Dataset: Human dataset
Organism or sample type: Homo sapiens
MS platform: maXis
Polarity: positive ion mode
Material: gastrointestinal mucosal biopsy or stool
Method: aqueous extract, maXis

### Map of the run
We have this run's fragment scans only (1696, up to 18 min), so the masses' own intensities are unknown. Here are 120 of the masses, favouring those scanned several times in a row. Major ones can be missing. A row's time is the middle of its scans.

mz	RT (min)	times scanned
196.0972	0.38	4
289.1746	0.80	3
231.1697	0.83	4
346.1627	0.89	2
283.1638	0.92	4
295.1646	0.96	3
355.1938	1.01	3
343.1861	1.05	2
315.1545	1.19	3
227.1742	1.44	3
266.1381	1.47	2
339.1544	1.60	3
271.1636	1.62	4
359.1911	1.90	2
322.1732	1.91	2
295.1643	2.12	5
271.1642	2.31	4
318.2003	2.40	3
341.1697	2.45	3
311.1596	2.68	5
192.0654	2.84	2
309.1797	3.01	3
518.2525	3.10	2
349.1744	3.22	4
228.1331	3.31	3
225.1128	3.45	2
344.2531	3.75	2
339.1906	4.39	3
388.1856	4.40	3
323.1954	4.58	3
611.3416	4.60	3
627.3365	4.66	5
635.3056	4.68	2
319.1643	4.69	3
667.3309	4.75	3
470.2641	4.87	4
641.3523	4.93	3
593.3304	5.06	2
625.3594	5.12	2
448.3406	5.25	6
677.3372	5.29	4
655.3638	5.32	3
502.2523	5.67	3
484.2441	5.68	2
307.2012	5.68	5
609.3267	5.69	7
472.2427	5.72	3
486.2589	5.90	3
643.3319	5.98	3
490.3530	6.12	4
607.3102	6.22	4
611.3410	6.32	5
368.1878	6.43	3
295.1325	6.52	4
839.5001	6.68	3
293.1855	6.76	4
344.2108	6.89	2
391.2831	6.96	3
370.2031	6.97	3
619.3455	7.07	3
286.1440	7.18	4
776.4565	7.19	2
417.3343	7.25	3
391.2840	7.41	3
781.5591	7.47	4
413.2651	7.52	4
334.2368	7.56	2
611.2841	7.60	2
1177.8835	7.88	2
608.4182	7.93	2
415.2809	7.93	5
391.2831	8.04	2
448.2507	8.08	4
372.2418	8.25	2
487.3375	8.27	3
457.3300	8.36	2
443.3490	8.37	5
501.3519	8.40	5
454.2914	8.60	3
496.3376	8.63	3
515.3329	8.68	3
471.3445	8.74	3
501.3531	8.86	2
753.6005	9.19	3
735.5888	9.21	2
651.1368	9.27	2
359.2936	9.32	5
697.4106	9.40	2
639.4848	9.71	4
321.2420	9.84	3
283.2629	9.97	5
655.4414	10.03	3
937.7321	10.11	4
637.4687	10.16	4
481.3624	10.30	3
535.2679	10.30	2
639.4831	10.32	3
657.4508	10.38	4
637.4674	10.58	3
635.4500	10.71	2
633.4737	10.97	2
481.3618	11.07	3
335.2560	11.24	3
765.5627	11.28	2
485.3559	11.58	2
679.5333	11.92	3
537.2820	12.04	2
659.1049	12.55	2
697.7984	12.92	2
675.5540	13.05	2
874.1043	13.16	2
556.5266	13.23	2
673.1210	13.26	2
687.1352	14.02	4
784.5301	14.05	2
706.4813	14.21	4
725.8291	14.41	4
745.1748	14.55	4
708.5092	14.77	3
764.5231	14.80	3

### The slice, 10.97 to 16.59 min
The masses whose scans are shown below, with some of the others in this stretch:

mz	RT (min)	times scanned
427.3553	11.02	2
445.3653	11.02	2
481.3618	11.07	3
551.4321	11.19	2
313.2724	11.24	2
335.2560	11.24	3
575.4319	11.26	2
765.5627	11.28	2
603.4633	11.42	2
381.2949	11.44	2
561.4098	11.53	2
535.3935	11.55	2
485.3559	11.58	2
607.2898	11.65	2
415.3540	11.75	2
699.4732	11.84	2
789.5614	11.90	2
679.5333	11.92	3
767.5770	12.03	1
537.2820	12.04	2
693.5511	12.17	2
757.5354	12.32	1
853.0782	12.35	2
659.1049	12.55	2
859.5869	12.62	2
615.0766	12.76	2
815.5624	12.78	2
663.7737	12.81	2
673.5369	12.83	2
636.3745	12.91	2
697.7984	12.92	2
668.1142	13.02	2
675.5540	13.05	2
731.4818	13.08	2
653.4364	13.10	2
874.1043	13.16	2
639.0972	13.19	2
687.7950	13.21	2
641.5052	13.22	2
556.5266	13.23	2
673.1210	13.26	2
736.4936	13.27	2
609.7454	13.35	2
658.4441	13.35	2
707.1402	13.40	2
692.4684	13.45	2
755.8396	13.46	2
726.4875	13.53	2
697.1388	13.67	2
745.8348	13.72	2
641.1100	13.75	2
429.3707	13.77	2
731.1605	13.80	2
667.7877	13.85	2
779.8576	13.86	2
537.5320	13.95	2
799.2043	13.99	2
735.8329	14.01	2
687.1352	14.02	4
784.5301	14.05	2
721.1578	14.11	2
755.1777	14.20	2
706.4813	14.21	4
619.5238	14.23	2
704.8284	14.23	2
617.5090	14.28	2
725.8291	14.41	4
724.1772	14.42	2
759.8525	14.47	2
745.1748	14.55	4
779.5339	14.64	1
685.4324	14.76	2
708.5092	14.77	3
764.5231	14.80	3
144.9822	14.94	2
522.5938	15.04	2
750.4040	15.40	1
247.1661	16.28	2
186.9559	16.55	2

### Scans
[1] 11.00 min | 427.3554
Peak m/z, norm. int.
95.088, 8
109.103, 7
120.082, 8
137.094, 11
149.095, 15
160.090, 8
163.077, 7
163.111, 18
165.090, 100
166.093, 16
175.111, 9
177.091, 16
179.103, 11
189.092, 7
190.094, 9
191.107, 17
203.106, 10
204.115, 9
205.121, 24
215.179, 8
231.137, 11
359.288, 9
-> Likely formula C29H46O2 ([M+H]+, ion C29H47O2+). (p = 0.83).
Annotated peaks: m/z 231.137 C15H19O2+; m/z 215.179 C16H23+; m/z 205.121 C13H17O2+; m/z 203.106 C13H15O2+; m/z 191.107 C12H15O2+; m/z 189.092 C12H13O2+; m/z 177.091 C11H13O2+; m/z 175.111 C12H15O+; m/z 165.090 C10H13O2+; m/z 163.111 C11H15O+; m/z 149.095 C10H13O+
Structure candidates for C29H46O2 [M+H]+, most likely first: 0.49 CC(C)=CCCC(C)=CCCC(C)CCCC1(C)CCc2c(C)c(O)c(C)c(C)c2O1; 0.04 CC(C)=CCCC(C)=CCCC(C)=CCCC(C)CCc1c(C)c(O)c(C)c(C)c1O; 0.04 C=CC(C(C)CCC=C(C)CCCC(C)C)C1(C)CCc2c(C)c(O)c(C)c(C)c2O1; 0.43 something else

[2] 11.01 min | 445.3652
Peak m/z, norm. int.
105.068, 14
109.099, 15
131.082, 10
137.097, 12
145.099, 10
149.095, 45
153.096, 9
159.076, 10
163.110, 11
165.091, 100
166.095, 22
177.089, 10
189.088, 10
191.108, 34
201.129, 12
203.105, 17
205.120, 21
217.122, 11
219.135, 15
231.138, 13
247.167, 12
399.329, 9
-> Composition C29H49O3+; not identified further. This scan alone may not settle the call. (p = 0.95).
Annotated peaks: m/z 247.167 C16H23O2+; m/z 231.138 C15H19O2+; m/z 217.122 C14H17O2+; m/z 165.091 C10H13O2+; m/z 149.095 C10H13O+; m/z 137.097 C9H13O+

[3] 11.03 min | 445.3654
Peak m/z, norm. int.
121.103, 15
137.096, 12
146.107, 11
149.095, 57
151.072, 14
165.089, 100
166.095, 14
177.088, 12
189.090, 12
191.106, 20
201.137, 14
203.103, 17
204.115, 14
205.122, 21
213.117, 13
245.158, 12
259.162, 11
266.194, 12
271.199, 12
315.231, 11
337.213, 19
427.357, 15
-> Composition C29H49O3+; not identified further. Some main peaks are unassigned, so the spectrum may be mixed.

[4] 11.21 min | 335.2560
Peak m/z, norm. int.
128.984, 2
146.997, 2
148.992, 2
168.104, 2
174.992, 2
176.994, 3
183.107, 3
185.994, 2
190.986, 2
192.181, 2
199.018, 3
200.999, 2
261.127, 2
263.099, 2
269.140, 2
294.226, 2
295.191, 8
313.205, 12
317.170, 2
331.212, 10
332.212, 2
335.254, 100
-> Composition C19H36NaO3+; not identified further. Another ion of the same compound would help confirm this.

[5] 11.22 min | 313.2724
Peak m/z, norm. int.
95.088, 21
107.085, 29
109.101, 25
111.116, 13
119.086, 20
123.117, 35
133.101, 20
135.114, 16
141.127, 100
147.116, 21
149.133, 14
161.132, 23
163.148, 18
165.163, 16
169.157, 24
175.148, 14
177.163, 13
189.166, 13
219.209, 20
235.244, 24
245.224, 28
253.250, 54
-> Likely formula C19H36O3 ([M+H]+, ion C19H37O3+). (p = 0.92). Likely class: Fatty Acyls.
Annotated peaks: m/z 245.224 C18H29+; m/z 165.163 C12H21+; m/z 163.148 C12H19+; m/z 161.132 C12H17+; m/z 147.116 C11H15+; m/z 141.127 C9H17O+; m/z 133.101 C10H13+; m/z 123.117 C9H15+; m/z 119.086 C9H11+; m/z 111.116 C8H15+; m/z 109.101 C8H13+; m/z 107.085 C8H11+

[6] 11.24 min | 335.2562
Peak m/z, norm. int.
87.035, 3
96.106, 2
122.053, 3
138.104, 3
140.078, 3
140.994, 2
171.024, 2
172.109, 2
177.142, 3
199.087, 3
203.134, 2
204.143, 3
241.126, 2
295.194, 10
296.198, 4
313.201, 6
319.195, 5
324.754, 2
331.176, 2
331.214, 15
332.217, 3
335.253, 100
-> Appears at about the same time as scan 5, and the two masses fit one molecule, C19H36O3, as [M+H]+ there and [M+Na]+ here. The ion is then C19H36NaO3+.

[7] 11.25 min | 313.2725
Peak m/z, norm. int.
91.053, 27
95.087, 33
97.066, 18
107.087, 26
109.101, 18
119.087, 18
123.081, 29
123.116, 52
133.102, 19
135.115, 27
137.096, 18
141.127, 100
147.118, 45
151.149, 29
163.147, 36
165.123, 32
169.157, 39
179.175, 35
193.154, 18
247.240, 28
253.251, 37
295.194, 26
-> Composition C19H37O3+; not identified further. This scan alone may not settle the call.

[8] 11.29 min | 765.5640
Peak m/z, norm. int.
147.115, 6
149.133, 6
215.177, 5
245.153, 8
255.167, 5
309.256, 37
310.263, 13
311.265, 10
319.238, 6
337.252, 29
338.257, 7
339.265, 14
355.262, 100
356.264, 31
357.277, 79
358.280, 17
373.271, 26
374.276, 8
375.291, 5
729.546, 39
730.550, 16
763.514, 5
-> Ion formula probably C48H77O7+. (p = 0.51).
Annotated peaks: m/z 729.546 C48H73O5+ (2 H2O lost); m/z 375.291 C24H39O3+; m/z 373.271 C24H37O3+; m/z 357.277 C24H37O2+; m/z 355.262 C24H35O2+; m/z 337.252 C24H33O+; m/z 310.263 C23H34+•; m/z 309.256 C23H33+; m/z 245.153 C16H21O2+; m/z 149.133 C11H17+
Structure candidates for C48H76O7 [M+H]+, most likely first: 0.24 CC(CCC(=O)OC1CCC2(C)C(CCC3C2CC(O)C2(C)C(C(C)CCC(=O)O)CCC32)C1)C1CCC2C3CCC4CC(O)CCC4(C)C3CC(=O)C12C; 0.76 something else

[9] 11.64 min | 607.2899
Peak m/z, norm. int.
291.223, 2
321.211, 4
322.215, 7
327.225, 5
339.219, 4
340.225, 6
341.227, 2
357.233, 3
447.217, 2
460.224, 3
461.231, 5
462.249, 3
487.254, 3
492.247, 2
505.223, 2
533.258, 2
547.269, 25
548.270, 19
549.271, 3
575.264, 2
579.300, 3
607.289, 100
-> Ion formula probably C36H39N4O5+. (p = 0.76). Likely class: Tetrapyrroles and derivatives.
Annotated peaks: m/z 607.289 precursor; m/z 575.264 C35H35N4O4+ (CH4O lost); m/z 548.270 C35H36N2O4+•; m/z 547.269 C34H35N4O3+ (C2H4O2 lost); m/z 505.223 C31H29N4O3+; m/z 492.247 C28H34N3O5+; m/z 462.249 C28H34N2O4+•; m/z 357.233 C25H29N2+

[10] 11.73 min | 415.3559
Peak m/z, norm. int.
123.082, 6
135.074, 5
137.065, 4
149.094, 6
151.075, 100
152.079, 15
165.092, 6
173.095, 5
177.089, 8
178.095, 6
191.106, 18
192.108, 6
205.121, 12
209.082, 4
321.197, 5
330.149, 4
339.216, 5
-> Ranked ion formulas (unconfirmed): C28H47O2+, score 0.69. Assuming C28H47O2+: fragments: 205.121 C13H17O2+, 191.106 C12H15O2+, 173.095 C12H13O+, 165.092 C10H13O2+, 151.075 C9H11O2+. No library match.

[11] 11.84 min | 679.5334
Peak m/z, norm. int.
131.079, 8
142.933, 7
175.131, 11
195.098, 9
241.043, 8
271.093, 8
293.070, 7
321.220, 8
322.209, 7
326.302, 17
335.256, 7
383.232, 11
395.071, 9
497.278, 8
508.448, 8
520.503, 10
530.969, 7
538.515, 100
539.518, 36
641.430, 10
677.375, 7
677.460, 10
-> A weak lead: PE-Cer 34:0;O3, C36H75N2O7P, [M+H]+. (p = 0.58).
Annotated peaks: m/z 538.515 C34H68NO3+; m/z 508.448 C28H63NO4P+; m/z 383.232 C16H36N2O6P+; m/z 335.256 C21H35O3+

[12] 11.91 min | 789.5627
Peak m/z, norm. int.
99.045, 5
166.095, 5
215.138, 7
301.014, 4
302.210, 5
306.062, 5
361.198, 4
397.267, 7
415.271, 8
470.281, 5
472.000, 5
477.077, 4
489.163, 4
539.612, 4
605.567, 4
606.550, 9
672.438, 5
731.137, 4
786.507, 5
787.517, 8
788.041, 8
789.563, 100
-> Composition C48H78NaO7+; not identified further. Another ion of the same compound would help confirm this.

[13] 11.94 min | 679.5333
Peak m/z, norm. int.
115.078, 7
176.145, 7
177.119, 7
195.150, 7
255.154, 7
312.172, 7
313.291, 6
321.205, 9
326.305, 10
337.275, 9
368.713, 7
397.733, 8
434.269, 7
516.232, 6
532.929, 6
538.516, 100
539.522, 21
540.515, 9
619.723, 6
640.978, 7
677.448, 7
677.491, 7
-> A weak lead: PE-Cer 34:0;O3, C36H75N2O7P, [M+H]+. This scan alone may not settle the call. (p = 0.58).
Annotated peaks: m/z 538.516 C34H68NO3+; m/z 326.305 C20H40NO2+; m/z 321.205 C19H29O4+; m/z 312.172 C16H27NO3P+

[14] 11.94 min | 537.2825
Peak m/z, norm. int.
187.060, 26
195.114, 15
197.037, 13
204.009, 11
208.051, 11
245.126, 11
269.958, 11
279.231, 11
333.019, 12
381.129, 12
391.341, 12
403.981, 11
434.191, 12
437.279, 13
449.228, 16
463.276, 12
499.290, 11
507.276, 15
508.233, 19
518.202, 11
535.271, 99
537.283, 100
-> Ion formula probably C33H37N4O3+. This scan alone may not settle the call.

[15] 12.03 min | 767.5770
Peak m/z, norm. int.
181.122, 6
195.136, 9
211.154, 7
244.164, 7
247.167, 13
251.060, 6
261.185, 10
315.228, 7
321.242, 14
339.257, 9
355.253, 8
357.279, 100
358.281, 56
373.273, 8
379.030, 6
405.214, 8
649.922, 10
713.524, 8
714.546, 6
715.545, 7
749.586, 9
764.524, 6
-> Likely formula C48H78O7 ([M+H]+, ion C48H79O7+). (p = 0.75). Likely class: Steroids and steroid derivatives.
Annotated peaks: m/z 715.545 C44H75O7+ (C4H4 lost); m/z 373.273 C24H37O3+; m/z 357.279 C24H37O2+; m/z 321.242 C20H33O3+; m/z 261.185 C17H25O2+; m/z 195.136 C12H19O2+; m/z 181.122 C11H17O2+
Structure candidates for C48H78O7 [M+H]+, most likely first: 0.10 CC(CCC(=O)OC1CCC2(C)C(C1)CC(O)C1C2CCC2(C)C(C(C)CCC(=O)O)CCC12)C1CCC2C3C(O)CC4CC(O)CCC4(C)C3CCC12C; 0.04 CC(CCC(=O)OC(=O)CCC(C)C1CCC2C3C(O)CC4CC(O)CCC4(C)C3CCC12C)C1CCC2C3C(O)CC4CC(O)CCC4(C)C3CCC12C; 0.86 something else

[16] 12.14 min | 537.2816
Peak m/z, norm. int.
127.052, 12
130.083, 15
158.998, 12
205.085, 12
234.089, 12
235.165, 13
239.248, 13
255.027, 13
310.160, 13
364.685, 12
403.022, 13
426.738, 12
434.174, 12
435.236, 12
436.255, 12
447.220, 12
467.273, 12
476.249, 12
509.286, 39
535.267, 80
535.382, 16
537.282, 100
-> Ion formula probably C33H37N4O3+. This scan alone may not settle the call.

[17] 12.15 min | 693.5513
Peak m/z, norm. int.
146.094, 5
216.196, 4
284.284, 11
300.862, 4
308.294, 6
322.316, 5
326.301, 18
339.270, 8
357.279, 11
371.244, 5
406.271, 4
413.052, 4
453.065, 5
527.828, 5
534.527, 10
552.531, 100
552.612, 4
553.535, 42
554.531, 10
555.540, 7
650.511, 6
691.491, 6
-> Ion formula probably C37H78N2O7P+. (p = 0.51).
Annotated peaks: m/z 650.511 C35H73NO7P+ (C2H5N lost); m/z 552.531 C35H70NO3+; m/z 534.527 C35H68NO2+; m/z 406.271 C20H41NO5P+; m/z 357.279 C24H37O2+; m/z 339.270 C24H35O+; m/z 308.294 C20H38NO+; m/z 216.196 C12H26NO2+

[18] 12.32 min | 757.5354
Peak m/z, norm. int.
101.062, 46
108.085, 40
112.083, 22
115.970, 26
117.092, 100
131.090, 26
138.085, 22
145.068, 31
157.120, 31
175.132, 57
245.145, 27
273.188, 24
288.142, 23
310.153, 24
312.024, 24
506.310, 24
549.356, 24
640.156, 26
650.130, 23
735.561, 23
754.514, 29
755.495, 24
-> Low-mass fragments fit 117.092 C6H13O2+. No confident formula. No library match.

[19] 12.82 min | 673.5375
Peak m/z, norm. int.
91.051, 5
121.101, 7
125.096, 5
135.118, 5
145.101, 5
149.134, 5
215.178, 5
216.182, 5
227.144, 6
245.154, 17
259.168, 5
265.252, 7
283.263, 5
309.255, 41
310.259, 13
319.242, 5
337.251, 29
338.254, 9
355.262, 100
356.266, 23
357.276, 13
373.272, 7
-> Likely formula C42H72O6 ([M+H]+, ion C42H73O6+). (p = 0.95). Likely class: Steroids and steroid derivatives.
Annotated peaks: m/z 373.272 C24H37O3+; m/z 357.276 C24H37O2+; m/z 355.262 C24H35O2+; m/z 337.251 C24H33O+; m/z 319.242 C24H31+; m/z 309.255 C23H33+; m/z 283.263 C18H35O2+; m/z 265.252 C18H33O+; m/z 259.168 C17H23O2+; m/z 245.154 C16H21O2+; m/z 227.144 C16H19O+; m/z 215.178 C16H23+; m/z 145.101 C11H13+; m/z 125.096 C8H13O+; m/z 121.101 C9H13+
Structure candidates for C42H72O6 [M+H]+, most likely first: 0.09 CCCCCCC(O)CCCCCCCCCCC(=O)OC1CCC2(C)C(CCC3C2CC(=O)C2(C)C(C(C)CCC(=O)O)CCC32)C1 (in silico); 0.07 CCCCCCCCC=CCCCCCCCC(=O)OC1CCC2(C)C(C1)CC(O)C1C2CC(O)C2(C)C(C(C)CCC(=O)O)CCC12; 0.84 something else

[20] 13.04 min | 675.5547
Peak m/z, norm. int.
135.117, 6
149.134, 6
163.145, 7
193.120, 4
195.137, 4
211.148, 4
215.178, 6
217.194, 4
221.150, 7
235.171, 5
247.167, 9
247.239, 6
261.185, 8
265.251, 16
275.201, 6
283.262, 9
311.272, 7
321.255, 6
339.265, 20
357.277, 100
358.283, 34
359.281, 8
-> Likely formula C42H74O6 ([M+H]+, ion C42H75O6+). (p = 0.87). Likely class: Steroids and steroid derivatives.
Annotated peaks: m/z 357.277 C24H37O2+; m/z 339.265 C24H35O+; m/z 311.272 C23H35+; m/z 283.262 C18H35O2+; m/z 275.201 C18H27O2+; m/z 265.251 C18H33O+; m/z 261.185 C17H25O2+; m/z 235.171 C15H23O2+; m/z 217.194 C16H25+; m/z 215.178 C16H23+; m/z 211.148 C16H19+; m/z 195.137 C12H19O2+; m/z 135.117 C10H15+
Structure candidates for C42H74O6 [M+H]+, most likely first: 0.08 CCCCCCC(O)CCCCCCCCCCC(=O)OC1CCC2(C)C(CCC3C2CC(O)C2(C)C(C(C)CCC(=O)O)CCC32)C1 (in silico); 0.06 CCCCCCC(O)CCCCCCCCCCC(=O)OC1CCC2(C)C(C1)CC(O)C1C2CCC2(C)C(C(C)CCC(=O)O)CCC12 (in silico); 0.86 something else

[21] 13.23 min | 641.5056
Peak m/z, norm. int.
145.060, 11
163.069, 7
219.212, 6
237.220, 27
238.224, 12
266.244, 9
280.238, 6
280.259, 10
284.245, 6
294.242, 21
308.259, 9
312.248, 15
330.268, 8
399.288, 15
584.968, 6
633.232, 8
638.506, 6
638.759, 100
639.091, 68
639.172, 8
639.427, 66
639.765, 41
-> Composition C36H69N2O7+; not identified further. This scan alone may not settle the call. Some main peaks are unassigned, so the spectrum may be mixed.

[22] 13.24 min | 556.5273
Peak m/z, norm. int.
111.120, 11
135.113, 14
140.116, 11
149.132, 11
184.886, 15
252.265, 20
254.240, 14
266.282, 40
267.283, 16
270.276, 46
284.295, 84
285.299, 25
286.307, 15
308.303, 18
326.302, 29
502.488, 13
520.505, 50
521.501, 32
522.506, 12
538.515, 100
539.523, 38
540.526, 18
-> Likely formula C34H69NO4 ([M+H]+, ion C34H70NO4+).

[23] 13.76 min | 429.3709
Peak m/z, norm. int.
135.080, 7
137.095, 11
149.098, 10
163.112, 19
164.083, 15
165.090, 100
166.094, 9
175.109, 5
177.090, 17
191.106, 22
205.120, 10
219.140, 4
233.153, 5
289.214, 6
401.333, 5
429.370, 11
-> Likely formula C29H48O2 ([M+H]+, ion C29H49O2+). (p = 0.72). Likely class: Prenol lipids.
Annotated peaks: m/z 429.370 precursor; m/z 289.214 C19H29O2+; m/z 233.153 C15H21O2+; m/z 191.106 C12H15O2+; m/z 177.090 C11H13O2+; m/z 165.090 C10H13O2+; m/z 164.083 C10H12O2+•; m/z 163.112 C11H15O+; m/z 137.095 C9H13O+; m/z 135.080 C9H11O+

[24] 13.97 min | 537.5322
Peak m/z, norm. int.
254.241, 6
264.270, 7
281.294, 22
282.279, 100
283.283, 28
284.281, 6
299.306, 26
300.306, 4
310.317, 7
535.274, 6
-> Likely formula C34H68N2O2 ([M+H]+, ion C34H69N2O2+). (p = 0.94). Likely class: Fatty Acyls.
Annotated peaks: m/z 299.306 C18H39N2O+; m/z 282.279 C18H36NO+; m/z 281.294 C18H37N2+; m/z 264.270 C18H34N+
Structure candidates for C34H68N2O2 [M+H]+, most likely first: 0.56 N-[2-(hexadecanoylamino)ethyl]hexadecanamide, CCCCCCCCCCCCCCCC(=O)NCCNC(=O)CCCCCCCCCCCCCCC; 0.44 something else

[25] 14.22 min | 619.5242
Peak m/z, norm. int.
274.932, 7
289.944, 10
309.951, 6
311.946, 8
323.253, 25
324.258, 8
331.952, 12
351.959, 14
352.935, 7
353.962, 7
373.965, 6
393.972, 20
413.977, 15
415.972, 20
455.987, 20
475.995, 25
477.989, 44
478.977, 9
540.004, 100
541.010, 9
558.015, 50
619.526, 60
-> Ion formula probably C39H71O5+. This scan alone may not settle the call. Some main peaks are unassigned, so the spectrum may be mixed.

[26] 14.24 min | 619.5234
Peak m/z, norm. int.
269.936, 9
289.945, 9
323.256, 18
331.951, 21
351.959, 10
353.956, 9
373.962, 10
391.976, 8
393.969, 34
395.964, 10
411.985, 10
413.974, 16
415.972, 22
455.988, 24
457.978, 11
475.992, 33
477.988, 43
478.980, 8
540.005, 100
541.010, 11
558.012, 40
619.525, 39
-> Ion formula probably C39H71O5+. Some main peaks are unassigned, so the spectrum may be mixed.

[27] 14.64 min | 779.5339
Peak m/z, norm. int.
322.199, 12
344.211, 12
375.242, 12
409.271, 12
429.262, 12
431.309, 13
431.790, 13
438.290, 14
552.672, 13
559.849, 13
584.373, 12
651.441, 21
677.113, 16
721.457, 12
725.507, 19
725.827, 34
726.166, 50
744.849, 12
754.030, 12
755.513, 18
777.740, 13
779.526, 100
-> Mass differences fit 3 H2O to 725.507. No confident formula. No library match.

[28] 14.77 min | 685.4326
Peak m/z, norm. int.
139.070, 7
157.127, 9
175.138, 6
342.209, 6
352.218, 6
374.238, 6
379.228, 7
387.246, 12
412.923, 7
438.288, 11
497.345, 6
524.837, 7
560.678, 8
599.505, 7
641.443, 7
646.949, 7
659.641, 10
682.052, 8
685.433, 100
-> Ion formula probably C42H63NaO4P+. Another ion of the same compound would help confirm this.

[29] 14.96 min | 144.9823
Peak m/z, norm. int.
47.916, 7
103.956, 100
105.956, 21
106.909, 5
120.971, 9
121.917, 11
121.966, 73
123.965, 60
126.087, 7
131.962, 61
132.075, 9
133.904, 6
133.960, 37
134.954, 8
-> Likely inorganic or metal-containing ion. (p = 0.80)

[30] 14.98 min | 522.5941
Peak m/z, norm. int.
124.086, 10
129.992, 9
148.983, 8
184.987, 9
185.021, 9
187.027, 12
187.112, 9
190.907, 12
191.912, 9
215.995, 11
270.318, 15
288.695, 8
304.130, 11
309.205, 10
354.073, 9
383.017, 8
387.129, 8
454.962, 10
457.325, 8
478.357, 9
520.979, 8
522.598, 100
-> Ion formula probably C36H76N+.

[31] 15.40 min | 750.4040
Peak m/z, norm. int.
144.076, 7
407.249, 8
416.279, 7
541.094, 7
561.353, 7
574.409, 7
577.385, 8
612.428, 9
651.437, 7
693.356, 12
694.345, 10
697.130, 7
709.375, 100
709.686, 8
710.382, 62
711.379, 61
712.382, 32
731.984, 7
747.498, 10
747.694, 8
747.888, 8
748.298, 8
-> Mass differences fit C4H8 to 694.345. Low-mass fragments fit 144.076 C5H10N3O2+. Ranked ion formulas (unconfirmed): C39H60NO13+, score 0.17. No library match.

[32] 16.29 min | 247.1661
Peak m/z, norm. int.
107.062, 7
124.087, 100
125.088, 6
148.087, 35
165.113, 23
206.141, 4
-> Ion formula probably C12H19N6+. (p = 0.74).
Annotated peaks: m/z 206.141 C10H16N5+ (C2H3N lost); m/z 165.113 C8H13N4+ (C4H6N2 lost); m/z 148.087 C8H10N3+ (C4H9N3 lost); m/z 124.087 C6H10N3+

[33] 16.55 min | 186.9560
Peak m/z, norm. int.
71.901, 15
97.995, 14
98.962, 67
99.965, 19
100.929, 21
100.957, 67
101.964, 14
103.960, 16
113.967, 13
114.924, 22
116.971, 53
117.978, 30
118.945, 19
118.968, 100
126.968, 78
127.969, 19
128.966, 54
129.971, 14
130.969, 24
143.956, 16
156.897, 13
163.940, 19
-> Likely inorganic or metal-containing ion. This scan alone may not settle the call. (p = 0.78)

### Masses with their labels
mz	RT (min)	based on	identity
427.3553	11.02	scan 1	probably C29H46O2 [M+H]+
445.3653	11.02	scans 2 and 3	probably C29H49O3+
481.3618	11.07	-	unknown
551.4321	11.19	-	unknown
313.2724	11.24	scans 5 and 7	probably C19H36O3 [M+H]+
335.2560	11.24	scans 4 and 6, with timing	probably [M+Na]+ of the molecule that gives 313.2724 (C19H36O3)
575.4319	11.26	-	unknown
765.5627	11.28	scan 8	tentatively C48H77O7+
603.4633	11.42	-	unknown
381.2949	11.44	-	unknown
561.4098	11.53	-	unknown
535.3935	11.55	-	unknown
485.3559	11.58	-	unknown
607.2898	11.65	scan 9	tentatively C36H39N4O5+
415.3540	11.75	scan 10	unknown
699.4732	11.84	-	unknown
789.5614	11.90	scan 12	probably C48H78NaO7+
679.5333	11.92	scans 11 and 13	tentatively PE-Cer 34:0;O3, C36H75N2O7P [M+H]+
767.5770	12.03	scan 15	probably C48H78O7 [M+H]+
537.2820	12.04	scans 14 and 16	tentatively C33H37N4O3+
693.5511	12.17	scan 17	tentatively C37H78N2O7P+
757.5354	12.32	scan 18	unknown
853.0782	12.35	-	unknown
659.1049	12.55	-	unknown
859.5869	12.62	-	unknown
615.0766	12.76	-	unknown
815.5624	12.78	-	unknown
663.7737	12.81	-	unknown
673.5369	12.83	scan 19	probably C42H72O6 [M+H]+
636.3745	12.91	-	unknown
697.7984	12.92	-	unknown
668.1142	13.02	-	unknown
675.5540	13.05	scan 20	probably C42H74O6 [M+H]+
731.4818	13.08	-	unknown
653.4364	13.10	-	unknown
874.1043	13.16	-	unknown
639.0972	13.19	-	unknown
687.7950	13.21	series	probably a PEG-type polymer or detergent, in a series with steps of C2H4O
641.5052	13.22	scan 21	probably C36H69N2O7+ (the spectrum may be mixed)
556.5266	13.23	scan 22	probably C34H69NO4 [M+H]+
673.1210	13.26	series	probably a PEG-type polymer or detergent, in a series with steps of C2H4O
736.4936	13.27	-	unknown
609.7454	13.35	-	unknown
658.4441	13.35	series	probably a PEG-type polymer or detergent, in a series with steps of C2H4O
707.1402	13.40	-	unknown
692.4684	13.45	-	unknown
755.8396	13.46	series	probably a PEG-type polymer or detergent, in a series with steps of C2H4O
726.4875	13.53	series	probably a PEG-type polymer or detergent, in a series with steps of C2H4O
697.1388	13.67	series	probably a PEG-type polymer or detergent, in a series with steps of C2H4O
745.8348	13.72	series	probably a PEG-type polymer or detergent, in a series with steps of C2H4O
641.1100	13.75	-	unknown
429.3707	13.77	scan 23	probably C29H48O2 [M+H]+
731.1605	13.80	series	probably a PEG-type polymer or detergent, in a series with steps of C2H4O
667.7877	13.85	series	probably a PEG-type polymer or detergent, in a series with steps of C2H4O
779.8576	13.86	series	probably a PEG-type polymer or detergent, in a series with steps of C2H4O
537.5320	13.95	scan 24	probably C34H68N2O2 [M+H]+
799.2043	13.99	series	probably a PEG-type polymer or detergent, in a series with steps of C2H4O
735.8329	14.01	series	probably a PEG-type polymer or detergent, in a series with steps of C2H4O
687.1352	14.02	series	probably a PEG-type polymer or detergent, in a series with steps of C2H4O
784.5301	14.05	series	probably a PEG-type polymer or detergent, in a series with steps of C2H4O
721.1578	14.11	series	probably a PEG-type polymer or detergent, in a series with steps of C2H4O
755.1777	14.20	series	probably a PEG-type polymer or detergent, in a series with steps of C2H4O
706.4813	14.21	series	probably a PEG-type polymer or detergent, in a series with steps of C2H4O
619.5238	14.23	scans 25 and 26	tentatively C39H71O5+ (the spectrum may be mixed)
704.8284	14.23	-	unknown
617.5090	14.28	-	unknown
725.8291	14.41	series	probably a PEG-type polymer or detergent, in a series with steps of C2H4O
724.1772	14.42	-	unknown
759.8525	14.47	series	probably a PEG-type polymer or detergent, in a series with steps of C2H4O
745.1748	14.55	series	probably a PEG-type polymer or detergent, in a series with steps of C2H4O
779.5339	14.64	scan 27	unknown
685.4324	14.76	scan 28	tentatively C42H63NaO4P+
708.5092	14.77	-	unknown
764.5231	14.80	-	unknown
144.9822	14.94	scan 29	probably an inorganic or metal-containing ion
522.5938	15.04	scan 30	tentatively C36H76N+
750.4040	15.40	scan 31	unknown
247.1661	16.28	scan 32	tentatively C12H19N6+
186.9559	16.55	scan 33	probably an inorganic or metal-containing ion

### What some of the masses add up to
- At 11.24 min, 2 masses probably come from one molecule, C19H36O3: 313.2724 [M+H]+ and 335.2560 [M+Na]+.